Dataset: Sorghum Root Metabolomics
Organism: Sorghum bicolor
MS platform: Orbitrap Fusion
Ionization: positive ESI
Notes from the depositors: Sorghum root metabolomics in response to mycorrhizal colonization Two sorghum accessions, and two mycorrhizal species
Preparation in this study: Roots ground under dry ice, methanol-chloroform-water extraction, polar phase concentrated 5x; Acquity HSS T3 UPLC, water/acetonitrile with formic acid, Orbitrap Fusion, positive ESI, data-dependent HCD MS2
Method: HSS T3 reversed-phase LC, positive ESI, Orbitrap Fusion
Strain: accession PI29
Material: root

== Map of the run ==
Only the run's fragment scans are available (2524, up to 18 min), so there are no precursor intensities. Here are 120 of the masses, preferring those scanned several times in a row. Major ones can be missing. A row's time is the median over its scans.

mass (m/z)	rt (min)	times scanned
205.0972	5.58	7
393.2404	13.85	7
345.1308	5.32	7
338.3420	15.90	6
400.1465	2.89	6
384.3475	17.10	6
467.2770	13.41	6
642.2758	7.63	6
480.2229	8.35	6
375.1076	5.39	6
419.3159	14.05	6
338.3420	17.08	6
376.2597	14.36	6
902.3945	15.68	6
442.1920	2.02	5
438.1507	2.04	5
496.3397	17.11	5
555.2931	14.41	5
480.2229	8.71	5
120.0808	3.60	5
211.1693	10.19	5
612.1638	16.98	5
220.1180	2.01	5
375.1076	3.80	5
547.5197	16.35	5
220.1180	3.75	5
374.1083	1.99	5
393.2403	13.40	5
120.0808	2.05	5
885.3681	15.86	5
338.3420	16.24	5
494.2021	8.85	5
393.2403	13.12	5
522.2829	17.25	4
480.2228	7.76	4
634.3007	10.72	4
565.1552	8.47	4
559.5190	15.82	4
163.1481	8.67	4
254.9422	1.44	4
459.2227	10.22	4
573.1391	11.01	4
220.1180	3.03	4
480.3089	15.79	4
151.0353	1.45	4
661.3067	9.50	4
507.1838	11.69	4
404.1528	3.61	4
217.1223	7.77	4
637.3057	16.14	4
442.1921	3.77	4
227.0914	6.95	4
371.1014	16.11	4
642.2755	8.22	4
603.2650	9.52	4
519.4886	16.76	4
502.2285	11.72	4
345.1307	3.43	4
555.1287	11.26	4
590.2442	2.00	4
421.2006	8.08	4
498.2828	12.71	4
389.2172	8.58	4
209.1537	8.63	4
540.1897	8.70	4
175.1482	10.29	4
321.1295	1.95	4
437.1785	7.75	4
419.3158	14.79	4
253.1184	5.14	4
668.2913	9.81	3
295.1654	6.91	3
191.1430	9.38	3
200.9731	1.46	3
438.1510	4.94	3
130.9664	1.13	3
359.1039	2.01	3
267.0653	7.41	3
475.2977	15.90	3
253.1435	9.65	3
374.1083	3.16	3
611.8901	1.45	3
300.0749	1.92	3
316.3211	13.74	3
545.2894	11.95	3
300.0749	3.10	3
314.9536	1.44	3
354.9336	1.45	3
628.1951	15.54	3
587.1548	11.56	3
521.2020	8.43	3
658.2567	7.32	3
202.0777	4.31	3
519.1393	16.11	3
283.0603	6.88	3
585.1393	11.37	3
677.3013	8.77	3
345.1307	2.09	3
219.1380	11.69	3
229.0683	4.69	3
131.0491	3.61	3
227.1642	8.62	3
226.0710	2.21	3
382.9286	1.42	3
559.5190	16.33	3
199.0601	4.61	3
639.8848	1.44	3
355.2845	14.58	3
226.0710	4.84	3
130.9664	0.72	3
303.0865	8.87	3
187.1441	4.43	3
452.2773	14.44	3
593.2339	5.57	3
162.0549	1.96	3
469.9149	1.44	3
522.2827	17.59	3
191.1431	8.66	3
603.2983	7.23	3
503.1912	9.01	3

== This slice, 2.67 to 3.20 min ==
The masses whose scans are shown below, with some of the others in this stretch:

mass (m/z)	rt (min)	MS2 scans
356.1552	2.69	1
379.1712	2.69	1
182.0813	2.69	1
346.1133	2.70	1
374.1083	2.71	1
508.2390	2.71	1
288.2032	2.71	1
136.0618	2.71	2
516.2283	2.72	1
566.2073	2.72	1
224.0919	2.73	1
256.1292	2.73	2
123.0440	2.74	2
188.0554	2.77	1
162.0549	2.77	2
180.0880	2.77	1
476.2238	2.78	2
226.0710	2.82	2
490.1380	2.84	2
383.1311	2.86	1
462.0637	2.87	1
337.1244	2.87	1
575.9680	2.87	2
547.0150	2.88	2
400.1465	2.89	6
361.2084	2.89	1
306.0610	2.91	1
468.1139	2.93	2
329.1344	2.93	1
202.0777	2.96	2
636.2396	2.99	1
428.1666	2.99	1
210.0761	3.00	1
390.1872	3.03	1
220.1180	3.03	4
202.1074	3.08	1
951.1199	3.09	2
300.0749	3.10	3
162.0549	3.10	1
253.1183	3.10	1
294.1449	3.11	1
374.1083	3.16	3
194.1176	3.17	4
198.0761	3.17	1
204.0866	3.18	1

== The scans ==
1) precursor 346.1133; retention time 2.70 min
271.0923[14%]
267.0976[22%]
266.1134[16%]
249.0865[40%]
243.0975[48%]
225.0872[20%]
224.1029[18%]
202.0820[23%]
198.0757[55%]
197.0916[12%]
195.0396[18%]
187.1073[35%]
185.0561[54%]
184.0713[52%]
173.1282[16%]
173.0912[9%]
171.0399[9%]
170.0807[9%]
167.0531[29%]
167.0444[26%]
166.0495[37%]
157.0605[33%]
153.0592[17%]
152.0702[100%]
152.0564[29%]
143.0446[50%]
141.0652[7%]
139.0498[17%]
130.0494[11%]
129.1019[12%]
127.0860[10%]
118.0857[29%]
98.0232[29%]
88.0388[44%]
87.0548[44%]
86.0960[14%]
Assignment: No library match. No confident formula. Mass differences fit C6H12O6 to 166.0495. Small ions: 171.0399 C6H7N2O4+, 170.0807 C8H12NO3+, 157.0605 C6H9N2O3+, 152.0702 C8H10NO2+, 143.0446 C5H7N2O3+, 141.0652 C6H9N2O2+, 139.0498 C6H7N2O2+, 130.0494 C5H8NO3+, 129.1019 C6H13N2O+, 127.0860 C6H11N2O+, 118.0857 C5H12NO2+, 98.0232 C4H4NO2+, 88.0388 C3H6NO2+, 87.0548 C3H7N2O+, 86.0960 C5H12N+.

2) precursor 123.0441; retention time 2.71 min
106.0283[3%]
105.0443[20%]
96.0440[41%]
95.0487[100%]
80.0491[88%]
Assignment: Likely formula C7H6O2 ([M+H]+, ion C7H7O2+).

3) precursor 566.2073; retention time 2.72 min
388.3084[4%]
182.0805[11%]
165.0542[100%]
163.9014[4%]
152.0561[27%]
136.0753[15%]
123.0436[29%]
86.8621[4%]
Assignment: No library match. No confident formula. Small ions: 136.0753 C8H10NO+, 123.0436 C7H7O2+.

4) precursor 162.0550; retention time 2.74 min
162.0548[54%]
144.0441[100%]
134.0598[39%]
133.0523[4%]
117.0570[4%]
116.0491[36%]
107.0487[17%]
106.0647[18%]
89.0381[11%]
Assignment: Ion formula C9H8NO2+; adduct and structure open. Estimated probability 1.00. Class: Quinolines and derivatives.
Peak formulas, by exact mass: 89.0381: C7H5+ loss of C2H3NO2; 106.0647: C7H8N+ loss of C2O2; 107.0487: C7H7O+ loss of C2HNO; 116.0491: C8H6N+ loss of CH2O2; 134.0598: C8H8NO+ loss of CO; 144.0441: C9H6NO+ loss of H2O; 162.0548: C9H8NO2+ precursor

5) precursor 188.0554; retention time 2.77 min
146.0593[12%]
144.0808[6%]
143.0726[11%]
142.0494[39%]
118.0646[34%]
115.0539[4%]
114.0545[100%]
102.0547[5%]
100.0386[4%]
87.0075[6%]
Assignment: Likely formula C7H9NO5 ([M+H]+, ion C7H10NO5+). Estimated probability 0.71. Class: Carboxylic acids and derivatives.
Peak formulas, by exact mass: 87.0075: C3H3O3+; 100.0386: C4H6NO2+ loss of C3H4O3; 102.0547: C4H8NO2+ loss of C3H2O3; 114.0545: C5H8NO2+ loss of C2H2O3; 142.0494: C6H8NO3+ loss of CH2O2

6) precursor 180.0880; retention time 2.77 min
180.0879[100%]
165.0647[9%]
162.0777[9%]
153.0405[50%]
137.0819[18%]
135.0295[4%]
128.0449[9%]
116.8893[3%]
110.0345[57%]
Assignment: Tentatively CN(C)c1nc2nc[nH]c2c(=O)[nH]1 (C7H9N5O, [M+H]+). Estimated probability 0.62. Class: Imidazopyrimidines.
Candidates for C7H9N5O [M+H]+, with the chance of each: 0.62 CN(C)c1nc2nc[nH]c2c(=O)[nH]1; 0.38 not listed
Peak formulas, by exact mass: 110.0345: C4H4N3O+ loss of C3H6N2; 135.0295: C5H3N4O+ loss of C2H7N; 137.0819: C6H9N4+ loss of HNCO; 162.0777: C7H8N5+ loss of H2O; 165.0647: C6H7N5O+•; 180.0879: C7H10N5O+ precursor

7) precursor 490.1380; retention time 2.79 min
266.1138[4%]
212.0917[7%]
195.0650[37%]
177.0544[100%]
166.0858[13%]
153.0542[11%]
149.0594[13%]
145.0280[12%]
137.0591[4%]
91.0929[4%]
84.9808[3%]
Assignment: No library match. Ranked ion formulas (unconfirmed): C23H25ClN3O7+ 0.20. Small ions: 166.0858 C9H12NO2+, 153.0542 C8H9O3+.

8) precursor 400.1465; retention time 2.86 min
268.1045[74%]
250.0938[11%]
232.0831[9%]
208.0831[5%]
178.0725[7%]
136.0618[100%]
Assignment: Likely formula C15H21N5O8 ([M+H]+, ion C15H22N5O8+). Estimated probability 0.99.
Candidates for C15H21N5O8 [M+H]+, with the chance of each: 0.15 OCC1OC(Nc2ncnc3c2ncn3C2OC(CO)C(O)C2O)C(O)C1O; 0.04 Nc1ncnc2c1ncn2C1OC(COC2OC(CO)C(O)C2O)C(O)C1O; 0.81 not listed
Peak formulas, by exact mass: 136.0618: C5H6N5+; 178.0725: C7H8N5O+; 250.0938: C12H14N2O4+•; 268.1045: C12H16N2O5+•

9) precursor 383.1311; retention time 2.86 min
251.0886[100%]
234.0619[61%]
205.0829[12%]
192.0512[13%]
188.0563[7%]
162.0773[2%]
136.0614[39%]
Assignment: Likely formula C14H18N6O7 ([M+H]+, ion C14H19N6O7+). Estimated probability 0.99. Class: Purine nucleosides.
Candidates for C14H18N6O7 [M+H]+, with the chance of each: 0.20 NC(=O)CC(Nc1ncnc2c1ncn2C1OC(CO)C(O)C1O)C(=O)O (in silico); 0.05 NC(CC(=O)O)C(=O)Nc1ncnc2c1ncn2C1OC(CO)C(O)C1O; 0.75 not listed
Peak formulas, by exact mass: 136.0614: C5H6N5+; 188.0563: C8H6N5O+; 192.0512: C7H6N5O2+; 205.0829: C8H9N6O+; 234.0619: C9H8N5O3+; 251.0886: C9H11N6O3+

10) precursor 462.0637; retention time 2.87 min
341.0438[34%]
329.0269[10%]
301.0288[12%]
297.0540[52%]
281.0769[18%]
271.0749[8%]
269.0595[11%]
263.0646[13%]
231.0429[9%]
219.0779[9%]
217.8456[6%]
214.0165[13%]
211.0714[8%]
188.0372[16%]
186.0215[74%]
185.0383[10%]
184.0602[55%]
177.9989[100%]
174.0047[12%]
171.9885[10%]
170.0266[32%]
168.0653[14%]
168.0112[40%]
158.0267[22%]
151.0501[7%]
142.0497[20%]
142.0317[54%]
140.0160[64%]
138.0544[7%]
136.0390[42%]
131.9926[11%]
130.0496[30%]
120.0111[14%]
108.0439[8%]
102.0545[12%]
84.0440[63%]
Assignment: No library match. No confident formula. Small ions: 168.0653 C8H10NO3+, 142.0497 C6H8NO3+, 138.0544 C7H8NO2+, 130.0496 C5H8NO3+, 108.0439 C6H6NO+, 102.0545 C4H8NO2+, 84.0440 C4H6NO+. Often a marker: 84.0440 (glutamate or glutamine fragment); isomers are possible.

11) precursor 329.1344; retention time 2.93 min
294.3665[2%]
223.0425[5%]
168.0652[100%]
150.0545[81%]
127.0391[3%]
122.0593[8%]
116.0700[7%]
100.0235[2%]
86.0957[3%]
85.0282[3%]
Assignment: Ion formula C14H21N2O7+; adduct and structure open. Estimated probability 0.99.
Peak formulas, by exact mass: 116.0700: C5H10NO2+; 122.0593: C7H8NO+; 150.0545: C8H8NO2+; 168.0652: C8H10NO3+

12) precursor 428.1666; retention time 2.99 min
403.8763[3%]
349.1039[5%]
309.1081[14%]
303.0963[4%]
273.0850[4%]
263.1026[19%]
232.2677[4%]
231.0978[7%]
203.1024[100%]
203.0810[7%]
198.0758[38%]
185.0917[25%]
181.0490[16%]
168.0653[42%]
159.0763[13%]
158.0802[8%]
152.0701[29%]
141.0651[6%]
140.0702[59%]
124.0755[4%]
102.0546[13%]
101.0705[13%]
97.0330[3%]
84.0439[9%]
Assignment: Likely formula C18H25N3O9 ([M+H]+, ion C18H26N3O9+). Estimated probability 0.99.
Candidates for C18H25N3O9 [M+H]+, with the chance of each: 0.14 CC(O)C(N)C(=O)NC(CCC(=O)O)C(=O)NC(Cc1ccc(O)c(O)c1)C(=O)O (in silico); 0.86 not listed
Peak formulas, by exact mass: 84.0439: C4H6NO+; 101.0705: C4H9N2O+; 102.0546: C4H8NO2+; 140.0702: C7H10NO2+; 141.0651: C6H9N2O2+; 152.0701: C8H10NO2+; 158.0802: C7H12NO3+; 159.0763: C6H11N2O3+; 168.0653: C8H10NO3+; 181.0490: C9H9O4+; 185.0917: C8H13N2O3+; 198.0758: C9H12NO4+; 203.0810: C11H11N2O2+; 203.1024: C8H15N2O4+; 263.1026: C13H15N2O4+

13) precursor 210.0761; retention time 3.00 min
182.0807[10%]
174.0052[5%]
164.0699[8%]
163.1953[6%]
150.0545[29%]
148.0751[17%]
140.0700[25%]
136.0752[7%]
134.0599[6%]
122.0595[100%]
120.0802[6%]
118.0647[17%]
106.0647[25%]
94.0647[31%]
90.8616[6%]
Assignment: Likely formula C10H11NO4 ([M+H]+, ion C10H12NO4+). Estimated probability 0.96.
Peak formulas, by exact mass: 94.0647: C6H8N+; 106.0647: C7H8N+; 118.0647: C8H8N+ loss of C2H4O4; 120.0802: C8H10N+ loss of C2H2O4; 122.0595: C7H8NO+ loss of C3H4O3; 134.0599: C8H8NO+ loss of C2H4O3; 136.0752: C8H10NO+ loss of C2H2O3; 140.0700: C7H10NO2+ loss of C3H2O2; 148.0751: C9H10NO+ loss of CH2O3; 150.0545: C8H8NO2+ loss of C2H4O2; 164.0699: C9H10NO2+ loss of CH2O2; 182.0807: C9H12NO3+ loss of CO

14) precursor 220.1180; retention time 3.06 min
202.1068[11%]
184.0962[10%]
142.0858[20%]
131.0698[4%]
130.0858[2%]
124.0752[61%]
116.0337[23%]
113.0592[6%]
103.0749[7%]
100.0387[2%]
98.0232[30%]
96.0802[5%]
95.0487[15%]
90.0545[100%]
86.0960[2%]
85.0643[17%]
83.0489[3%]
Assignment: Likely formula C9H17NO5 ([M+H]+, ion C9H18NO5+). Estimated probability 0.97.
Candidates for C9H17NO5 [M+H]+, with the chance of each: 0.42 pantothenic acid, CC(C)(CO)C(O)C(=O)NCCC(=O)O; 0.58 not listed
Peak formulas, by exact mass: 85.0643: C5H9O+; 90.0545: C3H8NO2+; 95.0487: C6H7O+; 96.0802: C6H10N+; 98.0232: C4H4NO2+; 103.0749: C5H11O2+; 113.0592: C6H9O2+; 116.0337: C4H6NO3+; 124.0752: C7H10NO+; 142.0858: C7H12NO2+ loss of C2H6O3; 184.0962: C9H14NO3+ loss of 2 H2O; 202.1068: C9H16NO4+ loss of H2O

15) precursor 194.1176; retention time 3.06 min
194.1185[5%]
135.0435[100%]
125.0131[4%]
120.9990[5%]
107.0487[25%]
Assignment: Ion formula C11H16NO2+; adduct and structure open. Estimated probability 0.99.
Peak formulas, by exact mass: 107.0487: C7H7O+ loss of C4H9NO; 135.0435: C8H7O2+ loss of C3H9N; 194.1185: C11H16NO2+ precursor

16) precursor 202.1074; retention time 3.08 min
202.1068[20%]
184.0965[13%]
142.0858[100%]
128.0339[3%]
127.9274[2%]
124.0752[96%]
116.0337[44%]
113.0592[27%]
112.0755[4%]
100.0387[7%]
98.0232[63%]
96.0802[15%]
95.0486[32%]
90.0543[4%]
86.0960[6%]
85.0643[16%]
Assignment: Appears at about the same time as scan 14, and together they fit one molecule, C9H17NO5, as [M+H]+ there and [M+H-H2O]+ here. That would make the ion C9H16NO4+.
Peak formulas, by exact mass: 85.0643: C5H9O+; 86.0960: C5H12N+; 90.0543: C3H8NO2+; 95.0486: C6H7O+; 96.0802: C6H10N+; 98.0232: C4H4NO2+; 100.0387: C4H6NO2+; 112.0755: C6H10NO+ loss of C3H6O3; 113.0592: C6H9O2+ loss of C3H7NO2; 116.0337: C4H6NO3+ loss of C5H10O; 124.0752: C7H10NO+ loss of C2H6O3; 142.0858: C7H12NO2+ loss of C2H4O2; 184.0965: C9H14NO3+ loss of H2O; 202.1068: C9H16NO4+ precursor

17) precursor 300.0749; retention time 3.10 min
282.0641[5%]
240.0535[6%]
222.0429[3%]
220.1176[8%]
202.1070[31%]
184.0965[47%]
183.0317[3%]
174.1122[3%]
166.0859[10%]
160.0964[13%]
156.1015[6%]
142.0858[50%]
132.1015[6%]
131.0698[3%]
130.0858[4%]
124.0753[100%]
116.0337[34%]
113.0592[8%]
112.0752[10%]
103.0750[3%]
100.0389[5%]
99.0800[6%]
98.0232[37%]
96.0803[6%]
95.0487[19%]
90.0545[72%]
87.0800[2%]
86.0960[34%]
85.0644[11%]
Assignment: Likely formula C9H17NO8S ([M+H]+, ion C9H18NO8S+). Estimated probability 0.99. Class: Carboxylic acids and derivatives.
Candidates for C9H17NO8S [M+H]+, with the chance of each: 0.14 CC(C)(COS(=O)(=O)O)C(O)C(=O)NCCC(=O)O (in silico); 0.04 CC(C)(CO)C(OS(=O)(=O)O)C(=O)NCCC(=O)O (in silico); 0.03 CC(C)(CO)C(O)C(=O)NCCC(=O)OS(=O)(=O)O; 0.79 not listed
Peak formulas, by exact mass: 85.0644: C5H9O+; 86.0960: C5H12N+; 90.0545: C3H8NO2+; 95.0487: C6H7O+; 96.0803: C6H10N+; 98.0232: C4H4NO2+; 99.0800: C6H11O+; 100.0389: C4H6NO2+; 112.0752: C6H10NO+; 113.0592: C6H9O2+; 116.0337: C4H6NO3+; 124.0753: C7H10NO+; 130.0858: C6H12NO2+; 132.1015: C6H14NO2+; 142.0858: C7H12NO2+; 156.1015: C8H14NO2+; 160.0964: C7H14NO3+; 202.1070: C9H16NO4+ loss of H2O4S; 220.1176: C9H18NO5+ loss of SO3; 240.0535: C7H14NO6S+ loss of C2H4O2; 282.0641: C9H16NO7S+ loss of H2O

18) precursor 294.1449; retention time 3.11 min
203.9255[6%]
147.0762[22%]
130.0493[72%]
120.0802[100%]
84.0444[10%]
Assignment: Likely formula C14H19N3O4 ([M+H]+, ion C14H20N3O4+). Estimated probability 0.99.
Candidates for C14H19N3O4 [M+H]+, with the chance of each: 0.35 Phe-Gln, NC(=O)CCC(NC(=O)C(N)Cc1ccccc1)C(=O)O; 0.65 not listed
Peak formulas, by exact mass: 84.0444: C4H6NO+; 120.0802: C8H10N+; 130.0493: C5H8NO3+; 147.0762: C5H11N2O3+

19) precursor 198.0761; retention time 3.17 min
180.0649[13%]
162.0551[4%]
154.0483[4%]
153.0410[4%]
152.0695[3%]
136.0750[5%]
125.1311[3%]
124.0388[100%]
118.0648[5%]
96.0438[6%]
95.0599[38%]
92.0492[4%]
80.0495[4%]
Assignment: Ion formula C9H12NO4+; adduct and structure open. Estimated probability 1.00. Class: Pyridines and derivatives. Possibly formed in the source.
Peak formulas, by exact mass: 80.0495: C5H6N+; 92.0492: C6H6N+; 96.0438: C5H6NO+; 118.0648: C8H8N+ loss of CH4O4; 124.0388: C6H6NO2+ loss of C3H6O2; 136.0750: C8H10NO+ loss of CH2O3; 162.0551: C9H8NO2+ loss of 2 H2O; 180.0649: C9H10NO3+ loss of H2O

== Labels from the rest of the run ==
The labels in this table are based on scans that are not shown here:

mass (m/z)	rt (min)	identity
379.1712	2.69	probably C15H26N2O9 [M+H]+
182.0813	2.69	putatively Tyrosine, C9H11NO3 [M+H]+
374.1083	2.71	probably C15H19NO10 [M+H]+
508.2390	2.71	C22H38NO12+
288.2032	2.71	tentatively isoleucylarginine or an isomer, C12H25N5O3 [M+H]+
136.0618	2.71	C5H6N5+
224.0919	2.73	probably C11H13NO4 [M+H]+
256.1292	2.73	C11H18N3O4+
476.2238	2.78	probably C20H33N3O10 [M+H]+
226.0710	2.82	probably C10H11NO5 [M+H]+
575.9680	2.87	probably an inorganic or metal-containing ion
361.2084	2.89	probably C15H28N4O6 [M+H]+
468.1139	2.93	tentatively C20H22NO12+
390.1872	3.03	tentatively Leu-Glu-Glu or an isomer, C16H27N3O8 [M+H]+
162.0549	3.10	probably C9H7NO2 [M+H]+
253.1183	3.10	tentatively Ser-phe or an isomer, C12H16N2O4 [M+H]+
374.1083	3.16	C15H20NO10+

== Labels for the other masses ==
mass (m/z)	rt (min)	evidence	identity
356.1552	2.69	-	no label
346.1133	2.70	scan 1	no label
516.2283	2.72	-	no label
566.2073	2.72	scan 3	no label
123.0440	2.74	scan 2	probably C7H6O2 [M+H]+
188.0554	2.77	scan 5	probably C7H9NO5 [M+H]+
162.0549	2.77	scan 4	C9H8NO2+
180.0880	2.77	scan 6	tentatively CN(C)c1nc2nc[nH]c2c(=O)[nH]1, C7H9N5O [M+H]+
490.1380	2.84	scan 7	no label
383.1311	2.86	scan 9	probably C14H18N6O7 [M+H]+
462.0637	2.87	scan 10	no label
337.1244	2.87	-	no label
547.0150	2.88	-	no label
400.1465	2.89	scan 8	probably C15H21N5O8 [M+H]+
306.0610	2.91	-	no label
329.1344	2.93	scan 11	C14H21N2O7+
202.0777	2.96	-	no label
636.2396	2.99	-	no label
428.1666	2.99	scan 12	probably C18H25N3O9 [M+H]+
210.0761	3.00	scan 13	probably C10H11NO4 [M+H]+
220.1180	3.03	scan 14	probably C9H17NO5 [M+H]+
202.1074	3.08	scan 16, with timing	probably [M+H-H2O]+ of the molecule that gives 220.1180 (C9H17NO5)
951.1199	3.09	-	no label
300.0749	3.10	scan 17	probably C9H17NO8S [M+H]+
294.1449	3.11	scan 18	probably C14H19N3O4 [M+H]+
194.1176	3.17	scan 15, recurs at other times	C11H16NO2+ (perhaps background, or a peak's tail)
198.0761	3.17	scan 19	C9H12NO4+
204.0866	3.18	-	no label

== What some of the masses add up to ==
- At 3.03 min, 2 masses probably come from one molecule, C9H17NO5: 220.1180 [M+H]+ and 202.1074 [M+H-H2O]+.